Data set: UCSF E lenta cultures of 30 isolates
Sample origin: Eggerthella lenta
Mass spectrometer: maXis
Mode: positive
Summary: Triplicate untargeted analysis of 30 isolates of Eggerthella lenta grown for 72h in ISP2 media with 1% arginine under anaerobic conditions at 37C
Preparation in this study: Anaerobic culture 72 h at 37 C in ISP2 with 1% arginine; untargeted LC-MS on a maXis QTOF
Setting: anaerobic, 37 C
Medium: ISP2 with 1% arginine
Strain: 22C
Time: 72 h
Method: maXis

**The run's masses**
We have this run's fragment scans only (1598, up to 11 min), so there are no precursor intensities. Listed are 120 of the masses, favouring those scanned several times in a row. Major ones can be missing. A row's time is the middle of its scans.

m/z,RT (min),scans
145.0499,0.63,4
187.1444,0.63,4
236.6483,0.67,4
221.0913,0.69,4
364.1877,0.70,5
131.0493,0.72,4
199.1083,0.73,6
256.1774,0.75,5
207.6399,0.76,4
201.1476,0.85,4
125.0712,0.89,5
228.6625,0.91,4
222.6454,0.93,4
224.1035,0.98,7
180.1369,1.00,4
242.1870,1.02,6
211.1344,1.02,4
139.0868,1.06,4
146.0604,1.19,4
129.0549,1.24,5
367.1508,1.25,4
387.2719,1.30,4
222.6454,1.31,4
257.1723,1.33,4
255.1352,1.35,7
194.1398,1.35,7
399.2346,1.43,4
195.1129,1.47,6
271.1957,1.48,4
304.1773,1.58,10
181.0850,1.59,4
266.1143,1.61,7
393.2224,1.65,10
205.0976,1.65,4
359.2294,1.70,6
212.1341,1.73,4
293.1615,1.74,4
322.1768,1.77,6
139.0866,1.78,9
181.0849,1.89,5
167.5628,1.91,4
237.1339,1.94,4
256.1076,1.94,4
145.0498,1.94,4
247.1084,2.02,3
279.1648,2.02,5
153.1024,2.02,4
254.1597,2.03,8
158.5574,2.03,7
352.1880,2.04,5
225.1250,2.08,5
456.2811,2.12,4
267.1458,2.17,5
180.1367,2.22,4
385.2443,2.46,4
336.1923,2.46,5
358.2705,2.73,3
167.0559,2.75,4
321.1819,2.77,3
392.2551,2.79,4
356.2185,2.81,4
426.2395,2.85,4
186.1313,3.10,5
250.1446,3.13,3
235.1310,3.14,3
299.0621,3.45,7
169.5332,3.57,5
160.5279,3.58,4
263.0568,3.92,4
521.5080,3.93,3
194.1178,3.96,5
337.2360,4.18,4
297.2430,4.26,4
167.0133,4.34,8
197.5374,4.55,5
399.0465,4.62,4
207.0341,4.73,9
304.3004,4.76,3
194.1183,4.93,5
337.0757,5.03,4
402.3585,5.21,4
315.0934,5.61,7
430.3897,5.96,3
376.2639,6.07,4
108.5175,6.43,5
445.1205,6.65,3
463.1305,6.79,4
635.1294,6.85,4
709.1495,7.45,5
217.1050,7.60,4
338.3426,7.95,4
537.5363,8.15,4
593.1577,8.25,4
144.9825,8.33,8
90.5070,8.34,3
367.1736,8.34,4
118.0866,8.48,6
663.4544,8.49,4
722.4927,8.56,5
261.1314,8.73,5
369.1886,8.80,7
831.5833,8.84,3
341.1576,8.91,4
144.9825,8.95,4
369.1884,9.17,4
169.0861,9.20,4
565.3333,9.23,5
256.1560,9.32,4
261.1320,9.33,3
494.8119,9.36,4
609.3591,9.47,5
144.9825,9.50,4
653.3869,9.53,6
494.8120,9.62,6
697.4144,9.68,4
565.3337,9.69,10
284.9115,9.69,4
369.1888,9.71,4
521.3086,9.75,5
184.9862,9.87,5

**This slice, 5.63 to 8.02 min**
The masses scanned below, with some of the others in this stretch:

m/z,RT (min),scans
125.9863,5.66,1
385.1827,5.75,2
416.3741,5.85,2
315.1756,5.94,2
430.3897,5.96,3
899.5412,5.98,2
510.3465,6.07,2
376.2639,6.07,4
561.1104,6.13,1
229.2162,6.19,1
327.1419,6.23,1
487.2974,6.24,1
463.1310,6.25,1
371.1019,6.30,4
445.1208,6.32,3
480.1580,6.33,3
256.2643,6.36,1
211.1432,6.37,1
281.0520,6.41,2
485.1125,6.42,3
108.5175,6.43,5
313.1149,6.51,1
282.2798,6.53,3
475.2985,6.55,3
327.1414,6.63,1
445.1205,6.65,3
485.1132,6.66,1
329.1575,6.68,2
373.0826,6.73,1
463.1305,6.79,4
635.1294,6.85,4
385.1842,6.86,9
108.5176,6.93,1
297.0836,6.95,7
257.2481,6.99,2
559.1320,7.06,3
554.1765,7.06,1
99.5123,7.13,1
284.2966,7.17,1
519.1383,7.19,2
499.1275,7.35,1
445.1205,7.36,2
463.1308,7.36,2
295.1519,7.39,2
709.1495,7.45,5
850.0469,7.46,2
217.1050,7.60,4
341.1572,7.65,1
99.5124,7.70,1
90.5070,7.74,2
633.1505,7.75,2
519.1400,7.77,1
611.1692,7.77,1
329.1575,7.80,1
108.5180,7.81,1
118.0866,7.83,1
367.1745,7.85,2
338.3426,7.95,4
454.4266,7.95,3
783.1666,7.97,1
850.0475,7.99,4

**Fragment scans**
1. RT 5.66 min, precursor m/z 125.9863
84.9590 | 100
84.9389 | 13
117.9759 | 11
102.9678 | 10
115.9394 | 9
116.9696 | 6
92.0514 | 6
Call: Reads as calcium adduct ion (CaC3H4NO2+).

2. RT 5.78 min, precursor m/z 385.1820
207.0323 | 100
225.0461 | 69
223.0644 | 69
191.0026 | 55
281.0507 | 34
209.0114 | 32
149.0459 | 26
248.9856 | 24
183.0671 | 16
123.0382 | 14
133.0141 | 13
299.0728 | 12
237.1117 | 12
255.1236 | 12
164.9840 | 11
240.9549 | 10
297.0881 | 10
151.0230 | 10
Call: Reads as siloxane background ion.

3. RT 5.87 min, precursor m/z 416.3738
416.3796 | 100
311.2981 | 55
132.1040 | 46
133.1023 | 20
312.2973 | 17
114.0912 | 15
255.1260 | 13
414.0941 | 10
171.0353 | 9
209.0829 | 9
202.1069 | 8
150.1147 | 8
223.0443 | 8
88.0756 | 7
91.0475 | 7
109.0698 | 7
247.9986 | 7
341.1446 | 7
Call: Fragments with one fitting formula: 133.1023 C10H13+, 88.0756 C4H10NO+. No confident formula. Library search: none.

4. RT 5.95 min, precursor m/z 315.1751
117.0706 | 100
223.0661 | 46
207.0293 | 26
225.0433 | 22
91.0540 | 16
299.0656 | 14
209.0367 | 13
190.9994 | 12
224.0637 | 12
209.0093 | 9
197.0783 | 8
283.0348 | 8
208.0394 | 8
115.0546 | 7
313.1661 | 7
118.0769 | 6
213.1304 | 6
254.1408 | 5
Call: Fragments with one fitting formula: 117.0706 C9H9+, 115.0546 C9H7+, 91.0540 C7H7+. Commonly read as 91.0540 (benzyl or tropylium), though other structures fit. No confident formula. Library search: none.

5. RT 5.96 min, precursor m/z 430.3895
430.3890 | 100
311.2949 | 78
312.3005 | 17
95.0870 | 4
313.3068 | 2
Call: [M]+ of C25H52NO4; a weak lead is bis(2-hydroxyethyl)-methyl-(2-octadecanoyloxyethyl)azanium, CCCCCCCCCCCCCCCCCC(=O)OCC[N+](C)(CCO)CCO or something close to it.
Peaks:
  311.2949 = C20H39O2+
  430.3890 = C25H52NO4+ precursor

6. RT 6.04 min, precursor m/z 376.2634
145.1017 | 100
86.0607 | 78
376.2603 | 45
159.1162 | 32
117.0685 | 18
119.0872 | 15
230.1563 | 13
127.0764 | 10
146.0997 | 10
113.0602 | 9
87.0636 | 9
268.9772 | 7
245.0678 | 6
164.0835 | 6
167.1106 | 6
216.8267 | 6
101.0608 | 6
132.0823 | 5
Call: Ion C26H34NO+, likely [M+H]+ of C26H33NO; structure open. A better scan would help confirm this.
Peaks:
  86.0607 = C4H8NO+
  145.1017 = C11H13+
  159.1162 = C12H15+
  376.2603 = C26H34NO+ precursor

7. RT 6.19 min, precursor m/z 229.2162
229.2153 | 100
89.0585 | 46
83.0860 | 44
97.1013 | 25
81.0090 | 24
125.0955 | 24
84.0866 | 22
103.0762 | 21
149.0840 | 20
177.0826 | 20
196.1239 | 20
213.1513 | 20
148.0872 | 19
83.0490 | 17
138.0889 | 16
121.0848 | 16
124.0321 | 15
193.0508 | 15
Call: Ion formula probably C14H29O2+. Some main peaks are unassigned, so the spectrum may be mixed.

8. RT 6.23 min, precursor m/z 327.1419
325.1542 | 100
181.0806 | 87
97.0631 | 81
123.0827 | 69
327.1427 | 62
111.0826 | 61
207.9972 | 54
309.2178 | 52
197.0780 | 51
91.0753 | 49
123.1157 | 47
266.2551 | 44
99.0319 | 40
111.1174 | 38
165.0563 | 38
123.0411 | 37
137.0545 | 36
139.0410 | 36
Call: Ion formula probably C14H24NaO7+. The call may need more than this one scan. Some main peaks are unassigned, so the spectrum may be mixed.

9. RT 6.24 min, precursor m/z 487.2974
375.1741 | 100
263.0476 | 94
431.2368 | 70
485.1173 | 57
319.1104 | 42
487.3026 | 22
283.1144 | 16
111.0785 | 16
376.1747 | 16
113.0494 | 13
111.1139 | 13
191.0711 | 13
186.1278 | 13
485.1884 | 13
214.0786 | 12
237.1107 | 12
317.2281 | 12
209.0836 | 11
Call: Ion C29H44O4P+, likely [M+H]+ of C29H43O4P; structure open.
Structure candidates for C29H43O4P [M+H]+, most likely first:
  CC(C)(C)c1cc2c(c(C(C)(C)C)c1)OP(=O)(O)Oc1c(cc(C(C)(C)C)cc1C(C)(C)C)C2 (38%)
  none of these (62%)
Peaks:
  214.0786 = C17H10+•
  263.0476 = C13H12O4P+
  317.2281 = C24H29+
  319.1104 = C17H20O4P+
  375.1741 = C21H28O4P+
  431.2368 = C25H36O4P+ (C4H8 lost)
  487.3026 = C29H44O4P+ precursor

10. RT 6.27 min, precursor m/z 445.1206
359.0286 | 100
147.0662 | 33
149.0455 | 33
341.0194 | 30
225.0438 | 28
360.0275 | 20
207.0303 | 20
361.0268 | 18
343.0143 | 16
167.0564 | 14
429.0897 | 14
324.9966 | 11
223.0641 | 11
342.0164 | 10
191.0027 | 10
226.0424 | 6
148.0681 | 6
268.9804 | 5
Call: Reads as siloxane background ion.

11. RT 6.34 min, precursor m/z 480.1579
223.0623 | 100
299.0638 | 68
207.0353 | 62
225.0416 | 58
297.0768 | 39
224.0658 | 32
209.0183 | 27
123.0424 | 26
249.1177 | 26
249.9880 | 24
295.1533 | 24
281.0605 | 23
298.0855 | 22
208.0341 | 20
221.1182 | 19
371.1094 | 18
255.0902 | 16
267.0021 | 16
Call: Reads as siloxane background ion.

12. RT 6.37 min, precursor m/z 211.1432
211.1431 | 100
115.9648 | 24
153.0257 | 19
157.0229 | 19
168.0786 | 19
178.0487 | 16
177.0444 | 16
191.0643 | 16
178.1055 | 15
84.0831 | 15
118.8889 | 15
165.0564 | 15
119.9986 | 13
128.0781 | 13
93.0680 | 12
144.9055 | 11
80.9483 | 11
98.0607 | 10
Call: Ion formula probably C11H19N2O2+. A better scan would help confirm this. Some main peaks are unassigned, so the spectrum may be mixed.

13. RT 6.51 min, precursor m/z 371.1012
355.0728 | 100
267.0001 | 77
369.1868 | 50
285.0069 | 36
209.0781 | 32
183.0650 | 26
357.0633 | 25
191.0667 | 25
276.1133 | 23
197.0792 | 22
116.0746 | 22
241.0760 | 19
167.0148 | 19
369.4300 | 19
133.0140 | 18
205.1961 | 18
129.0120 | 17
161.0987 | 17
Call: Reads as siloxane background ion.

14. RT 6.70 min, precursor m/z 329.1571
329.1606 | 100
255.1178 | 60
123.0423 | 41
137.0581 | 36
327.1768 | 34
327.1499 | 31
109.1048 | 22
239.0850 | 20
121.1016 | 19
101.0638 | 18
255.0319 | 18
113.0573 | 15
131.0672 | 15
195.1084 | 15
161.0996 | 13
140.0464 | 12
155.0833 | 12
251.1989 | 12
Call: Fragments with one fitting formula: 121.1016 C9H13+. No confident formula. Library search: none.

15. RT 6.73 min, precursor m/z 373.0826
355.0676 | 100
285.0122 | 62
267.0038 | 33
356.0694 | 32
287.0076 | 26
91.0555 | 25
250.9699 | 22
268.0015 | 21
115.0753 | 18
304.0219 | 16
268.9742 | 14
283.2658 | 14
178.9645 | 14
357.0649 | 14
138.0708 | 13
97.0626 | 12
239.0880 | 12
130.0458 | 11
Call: Reads as siloxane background ion. A better scan would help confirm this.

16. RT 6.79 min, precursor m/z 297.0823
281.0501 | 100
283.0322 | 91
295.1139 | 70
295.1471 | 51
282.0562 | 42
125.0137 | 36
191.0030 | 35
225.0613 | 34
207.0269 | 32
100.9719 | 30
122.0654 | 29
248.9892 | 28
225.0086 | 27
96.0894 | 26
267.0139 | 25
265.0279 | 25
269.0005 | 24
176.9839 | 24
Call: Ion formula probably C12H13F3N2NaO2+. A better scan would help confirm this.

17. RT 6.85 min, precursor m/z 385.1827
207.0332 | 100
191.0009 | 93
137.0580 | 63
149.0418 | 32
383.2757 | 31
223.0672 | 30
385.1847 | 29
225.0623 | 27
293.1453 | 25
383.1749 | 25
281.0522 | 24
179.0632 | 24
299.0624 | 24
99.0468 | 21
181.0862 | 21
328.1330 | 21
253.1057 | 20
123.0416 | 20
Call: No confident formula. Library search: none.

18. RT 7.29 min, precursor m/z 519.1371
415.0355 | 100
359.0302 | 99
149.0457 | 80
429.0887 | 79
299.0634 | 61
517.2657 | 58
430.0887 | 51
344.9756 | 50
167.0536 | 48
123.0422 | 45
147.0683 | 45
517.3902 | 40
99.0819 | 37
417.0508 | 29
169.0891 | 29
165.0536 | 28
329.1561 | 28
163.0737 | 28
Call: Reads as siloxane background ion. A better scan would help confirm this.

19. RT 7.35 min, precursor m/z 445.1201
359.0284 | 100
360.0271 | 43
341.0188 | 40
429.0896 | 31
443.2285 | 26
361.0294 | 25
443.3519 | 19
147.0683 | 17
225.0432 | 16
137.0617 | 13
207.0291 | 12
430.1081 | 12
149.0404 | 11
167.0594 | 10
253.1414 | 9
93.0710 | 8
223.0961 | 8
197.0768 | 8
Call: Ion formula probably C20H26KN2O5S+. A better scan would help confirm this. Some main peaks are unassigned, so the spectrum may be mixed.

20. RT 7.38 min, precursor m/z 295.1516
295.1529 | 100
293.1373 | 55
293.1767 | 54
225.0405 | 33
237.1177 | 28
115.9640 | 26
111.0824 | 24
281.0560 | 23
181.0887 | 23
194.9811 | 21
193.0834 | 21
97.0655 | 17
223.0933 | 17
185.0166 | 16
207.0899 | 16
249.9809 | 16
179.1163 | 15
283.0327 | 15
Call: Fragments with one fitting formula: 97.0655 C6H9O+. No confident formula. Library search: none.

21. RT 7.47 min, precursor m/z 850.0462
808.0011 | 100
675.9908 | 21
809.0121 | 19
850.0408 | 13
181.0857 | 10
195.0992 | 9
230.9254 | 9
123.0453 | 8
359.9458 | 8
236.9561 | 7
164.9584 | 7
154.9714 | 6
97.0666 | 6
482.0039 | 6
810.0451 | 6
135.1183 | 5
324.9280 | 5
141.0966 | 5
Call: Neutral losses: C3H6 to 808.0011. Fragments with one fitting formula: 123.0453 C7H7O2+. No confident formula. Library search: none.

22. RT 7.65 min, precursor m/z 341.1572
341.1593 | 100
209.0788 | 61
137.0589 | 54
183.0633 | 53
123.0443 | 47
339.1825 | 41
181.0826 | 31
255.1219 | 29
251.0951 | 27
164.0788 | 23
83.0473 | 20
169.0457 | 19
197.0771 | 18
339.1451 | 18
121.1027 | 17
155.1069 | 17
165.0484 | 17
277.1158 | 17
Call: Ion formula probably C15H26NaO7+. The call may need more than this one scan.

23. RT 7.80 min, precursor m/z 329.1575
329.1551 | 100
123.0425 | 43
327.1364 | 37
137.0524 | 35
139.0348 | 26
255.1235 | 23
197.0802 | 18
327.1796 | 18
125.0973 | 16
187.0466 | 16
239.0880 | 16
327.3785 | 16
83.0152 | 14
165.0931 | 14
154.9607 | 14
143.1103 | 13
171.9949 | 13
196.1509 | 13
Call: Fragments with one fitting formula: 125.0973 C8H13O+. No confident formula. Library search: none.

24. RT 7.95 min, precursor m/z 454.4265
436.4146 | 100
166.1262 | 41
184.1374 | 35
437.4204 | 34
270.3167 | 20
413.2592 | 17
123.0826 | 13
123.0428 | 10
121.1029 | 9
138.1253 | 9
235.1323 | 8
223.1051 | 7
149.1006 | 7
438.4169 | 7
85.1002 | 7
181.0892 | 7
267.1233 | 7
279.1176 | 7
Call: The ion is C28H56NO3+.

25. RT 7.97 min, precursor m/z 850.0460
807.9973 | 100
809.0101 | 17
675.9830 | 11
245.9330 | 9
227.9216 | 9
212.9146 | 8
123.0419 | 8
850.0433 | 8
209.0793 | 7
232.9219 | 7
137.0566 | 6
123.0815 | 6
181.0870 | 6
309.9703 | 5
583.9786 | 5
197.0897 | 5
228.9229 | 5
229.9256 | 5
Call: Neutral losses: C3H6 to 807.9973. Fragments with one fitting formula: 123.0815 C8H11O+. No confident formula. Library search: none.

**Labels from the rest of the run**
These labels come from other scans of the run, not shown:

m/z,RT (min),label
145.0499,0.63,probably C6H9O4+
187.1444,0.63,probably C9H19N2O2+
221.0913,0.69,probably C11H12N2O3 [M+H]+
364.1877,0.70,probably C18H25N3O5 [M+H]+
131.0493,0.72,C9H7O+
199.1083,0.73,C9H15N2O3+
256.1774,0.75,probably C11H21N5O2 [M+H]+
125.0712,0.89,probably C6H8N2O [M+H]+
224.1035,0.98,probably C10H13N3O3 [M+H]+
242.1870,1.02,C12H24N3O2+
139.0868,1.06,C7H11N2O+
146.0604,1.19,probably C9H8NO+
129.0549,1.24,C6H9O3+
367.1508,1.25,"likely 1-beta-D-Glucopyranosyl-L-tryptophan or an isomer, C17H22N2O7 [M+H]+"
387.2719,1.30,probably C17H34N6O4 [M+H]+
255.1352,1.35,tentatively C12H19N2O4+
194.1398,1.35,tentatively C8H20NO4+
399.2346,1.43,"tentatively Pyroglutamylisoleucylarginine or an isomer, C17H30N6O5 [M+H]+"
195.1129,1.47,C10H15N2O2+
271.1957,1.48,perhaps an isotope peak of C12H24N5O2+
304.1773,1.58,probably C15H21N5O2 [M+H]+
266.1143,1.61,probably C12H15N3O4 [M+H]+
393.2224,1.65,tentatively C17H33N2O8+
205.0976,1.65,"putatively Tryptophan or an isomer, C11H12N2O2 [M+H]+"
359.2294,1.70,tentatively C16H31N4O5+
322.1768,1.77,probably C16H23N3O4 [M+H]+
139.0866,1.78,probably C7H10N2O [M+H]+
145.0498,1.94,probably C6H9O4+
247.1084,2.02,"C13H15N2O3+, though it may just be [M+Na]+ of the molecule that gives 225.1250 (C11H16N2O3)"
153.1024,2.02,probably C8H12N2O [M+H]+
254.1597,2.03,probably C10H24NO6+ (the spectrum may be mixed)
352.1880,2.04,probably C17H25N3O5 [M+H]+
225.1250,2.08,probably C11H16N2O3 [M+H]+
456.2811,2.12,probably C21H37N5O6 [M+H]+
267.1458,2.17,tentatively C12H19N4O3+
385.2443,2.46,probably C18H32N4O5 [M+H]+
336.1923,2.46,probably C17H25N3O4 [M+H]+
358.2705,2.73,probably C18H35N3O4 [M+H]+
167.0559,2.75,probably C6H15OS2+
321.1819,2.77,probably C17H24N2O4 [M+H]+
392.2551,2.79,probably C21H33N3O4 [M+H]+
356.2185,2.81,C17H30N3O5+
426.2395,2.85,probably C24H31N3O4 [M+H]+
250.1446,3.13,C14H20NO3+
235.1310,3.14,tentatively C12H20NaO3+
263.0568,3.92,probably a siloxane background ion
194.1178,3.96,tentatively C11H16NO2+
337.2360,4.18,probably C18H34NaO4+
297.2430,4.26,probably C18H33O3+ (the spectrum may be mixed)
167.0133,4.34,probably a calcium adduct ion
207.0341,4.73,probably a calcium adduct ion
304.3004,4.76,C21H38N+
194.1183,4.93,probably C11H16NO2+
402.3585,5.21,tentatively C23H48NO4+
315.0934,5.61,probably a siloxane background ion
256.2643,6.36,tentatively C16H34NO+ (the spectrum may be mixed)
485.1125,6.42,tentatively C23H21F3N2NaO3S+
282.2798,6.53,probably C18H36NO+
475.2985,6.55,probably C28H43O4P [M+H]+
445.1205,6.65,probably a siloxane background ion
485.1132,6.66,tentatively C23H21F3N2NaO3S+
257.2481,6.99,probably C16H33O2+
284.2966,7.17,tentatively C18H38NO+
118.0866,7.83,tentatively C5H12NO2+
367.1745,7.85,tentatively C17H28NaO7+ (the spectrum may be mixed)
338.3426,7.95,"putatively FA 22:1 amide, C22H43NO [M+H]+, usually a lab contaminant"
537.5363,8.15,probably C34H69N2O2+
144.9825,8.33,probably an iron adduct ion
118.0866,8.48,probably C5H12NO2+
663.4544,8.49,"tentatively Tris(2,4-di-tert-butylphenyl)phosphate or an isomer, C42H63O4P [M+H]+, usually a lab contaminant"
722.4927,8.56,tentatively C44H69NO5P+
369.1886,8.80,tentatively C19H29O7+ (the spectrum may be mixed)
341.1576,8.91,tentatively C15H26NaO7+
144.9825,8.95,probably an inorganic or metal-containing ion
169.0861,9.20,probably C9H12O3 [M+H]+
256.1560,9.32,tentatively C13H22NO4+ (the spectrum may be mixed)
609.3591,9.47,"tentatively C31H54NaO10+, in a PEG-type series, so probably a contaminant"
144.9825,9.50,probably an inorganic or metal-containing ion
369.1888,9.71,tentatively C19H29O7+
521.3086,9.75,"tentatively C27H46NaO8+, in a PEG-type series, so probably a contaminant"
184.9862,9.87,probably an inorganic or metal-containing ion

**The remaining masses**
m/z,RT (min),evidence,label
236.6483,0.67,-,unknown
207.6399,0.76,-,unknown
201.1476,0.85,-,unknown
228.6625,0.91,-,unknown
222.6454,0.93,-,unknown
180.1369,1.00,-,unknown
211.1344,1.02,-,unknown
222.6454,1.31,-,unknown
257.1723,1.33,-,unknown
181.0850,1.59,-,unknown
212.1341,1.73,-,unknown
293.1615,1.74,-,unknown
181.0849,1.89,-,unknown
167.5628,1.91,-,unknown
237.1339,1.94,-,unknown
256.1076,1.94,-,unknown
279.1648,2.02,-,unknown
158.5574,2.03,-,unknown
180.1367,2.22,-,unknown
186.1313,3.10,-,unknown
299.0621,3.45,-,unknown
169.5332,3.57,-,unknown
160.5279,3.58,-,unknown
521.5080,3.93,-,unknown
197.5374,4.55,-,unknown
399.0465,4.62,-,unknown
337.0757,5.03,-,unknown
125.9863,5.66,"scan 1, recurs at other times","probably a calcium adduct ion (perhaps background, or a peak's tail)"
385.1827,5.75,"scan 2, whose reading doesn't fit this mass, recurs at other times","unknown (perhaps background, or a peak's tail)"
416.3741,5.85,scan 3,unknown
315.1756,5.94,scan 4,unknown
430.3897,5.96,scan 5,"tentatively bis(2-hydroxyethyl)-methyl-(2-octadecanoyloxyethyl)azanium or an isomer, C25H52NO4 [M]+, usually a lab contaminant"
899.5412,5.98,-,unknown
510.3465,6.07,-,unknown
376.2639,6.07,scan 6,probably C26H33NO [M+H]+
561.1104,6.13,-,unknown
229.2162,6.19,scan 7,tentatively C14H29O2+ (the spectrum may be mixed)
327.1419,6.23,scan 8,tentatively C14H24NaO7+ (the spectrum may be mixed)
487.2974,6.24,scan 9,probably C29H43O4P [M+H]+
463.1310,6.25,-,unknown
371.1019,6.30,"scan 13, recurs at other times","probably a siloxane background ion (perhaps background, or a peak's tail)"
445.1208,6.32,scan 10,probably a siloxane background ion
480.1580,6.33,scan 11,probably a siloxane background ion
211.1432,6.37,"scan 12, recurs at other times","tentatively C11H19N2O2+ (the spectrum may be mixed) (perhaps background, or a peak's tail)"
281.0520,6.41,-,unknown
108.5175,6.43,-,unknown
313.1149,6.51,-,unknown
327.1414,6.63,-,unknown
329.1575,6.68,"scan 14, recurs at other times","unknown (perhaps background, or a peak's tail)"
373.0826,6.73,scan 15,probably a siloxane background ion
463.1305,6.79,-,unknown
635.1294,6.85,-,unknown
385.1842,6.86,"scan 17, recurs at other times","unknown (perhaps background, or a peak's tail)"
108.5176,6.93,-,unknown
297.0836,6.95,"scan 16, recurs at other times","tentatively C12H13F3N2NaO2+ (perhaps background, or a peak's tail)"
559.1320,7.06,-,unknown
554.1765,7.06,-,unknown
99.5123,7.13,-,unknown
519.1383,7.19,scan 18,probably a siloxane background ion
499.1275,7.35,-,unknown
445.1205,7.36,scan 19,tentatively C20H26KN2O5S+ (the spectrum may be mixed)
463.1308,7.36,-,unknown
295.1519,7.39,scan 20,unknown
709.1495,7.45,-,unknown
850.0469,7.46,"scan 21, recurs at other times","unknown (perhaps background, or a peak's tail)"
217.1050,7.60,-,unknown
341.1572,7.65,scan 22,tentatively C15H26NaO7+
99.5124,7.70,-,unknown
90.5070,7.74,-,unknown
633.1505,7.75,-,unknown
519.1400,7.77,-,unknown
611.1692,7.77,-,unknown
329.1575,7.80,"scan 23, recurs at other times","unknown (perhaps background, or a peak's tail)"
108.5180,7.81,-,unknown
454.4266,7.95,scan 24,probably C28H56NO3+
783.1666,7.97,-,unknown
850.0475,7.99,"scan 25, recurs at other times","unknown (perhaps background, or a peak's tail)"
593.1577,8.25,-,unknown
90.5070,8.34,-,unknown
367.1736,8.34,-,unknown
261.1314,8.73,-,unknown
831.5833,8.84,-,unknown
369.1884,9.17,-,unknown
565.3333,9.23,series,"probably a PEG-type polymer or detergent, one of a series with steps of C2H4O"
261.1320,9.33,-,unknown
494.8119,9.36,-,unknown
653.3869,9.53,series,"probably a PEG-type polymer or detergent, one of a series with steps of C2H4O"
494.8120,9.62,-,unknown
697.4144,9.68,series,"probably a PEG-type polymer or detergent, one of a series with steps of C2H4O"
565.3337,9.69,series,"probably a PEG-type polymer or detergent, one of a series with steps of C2H4O"
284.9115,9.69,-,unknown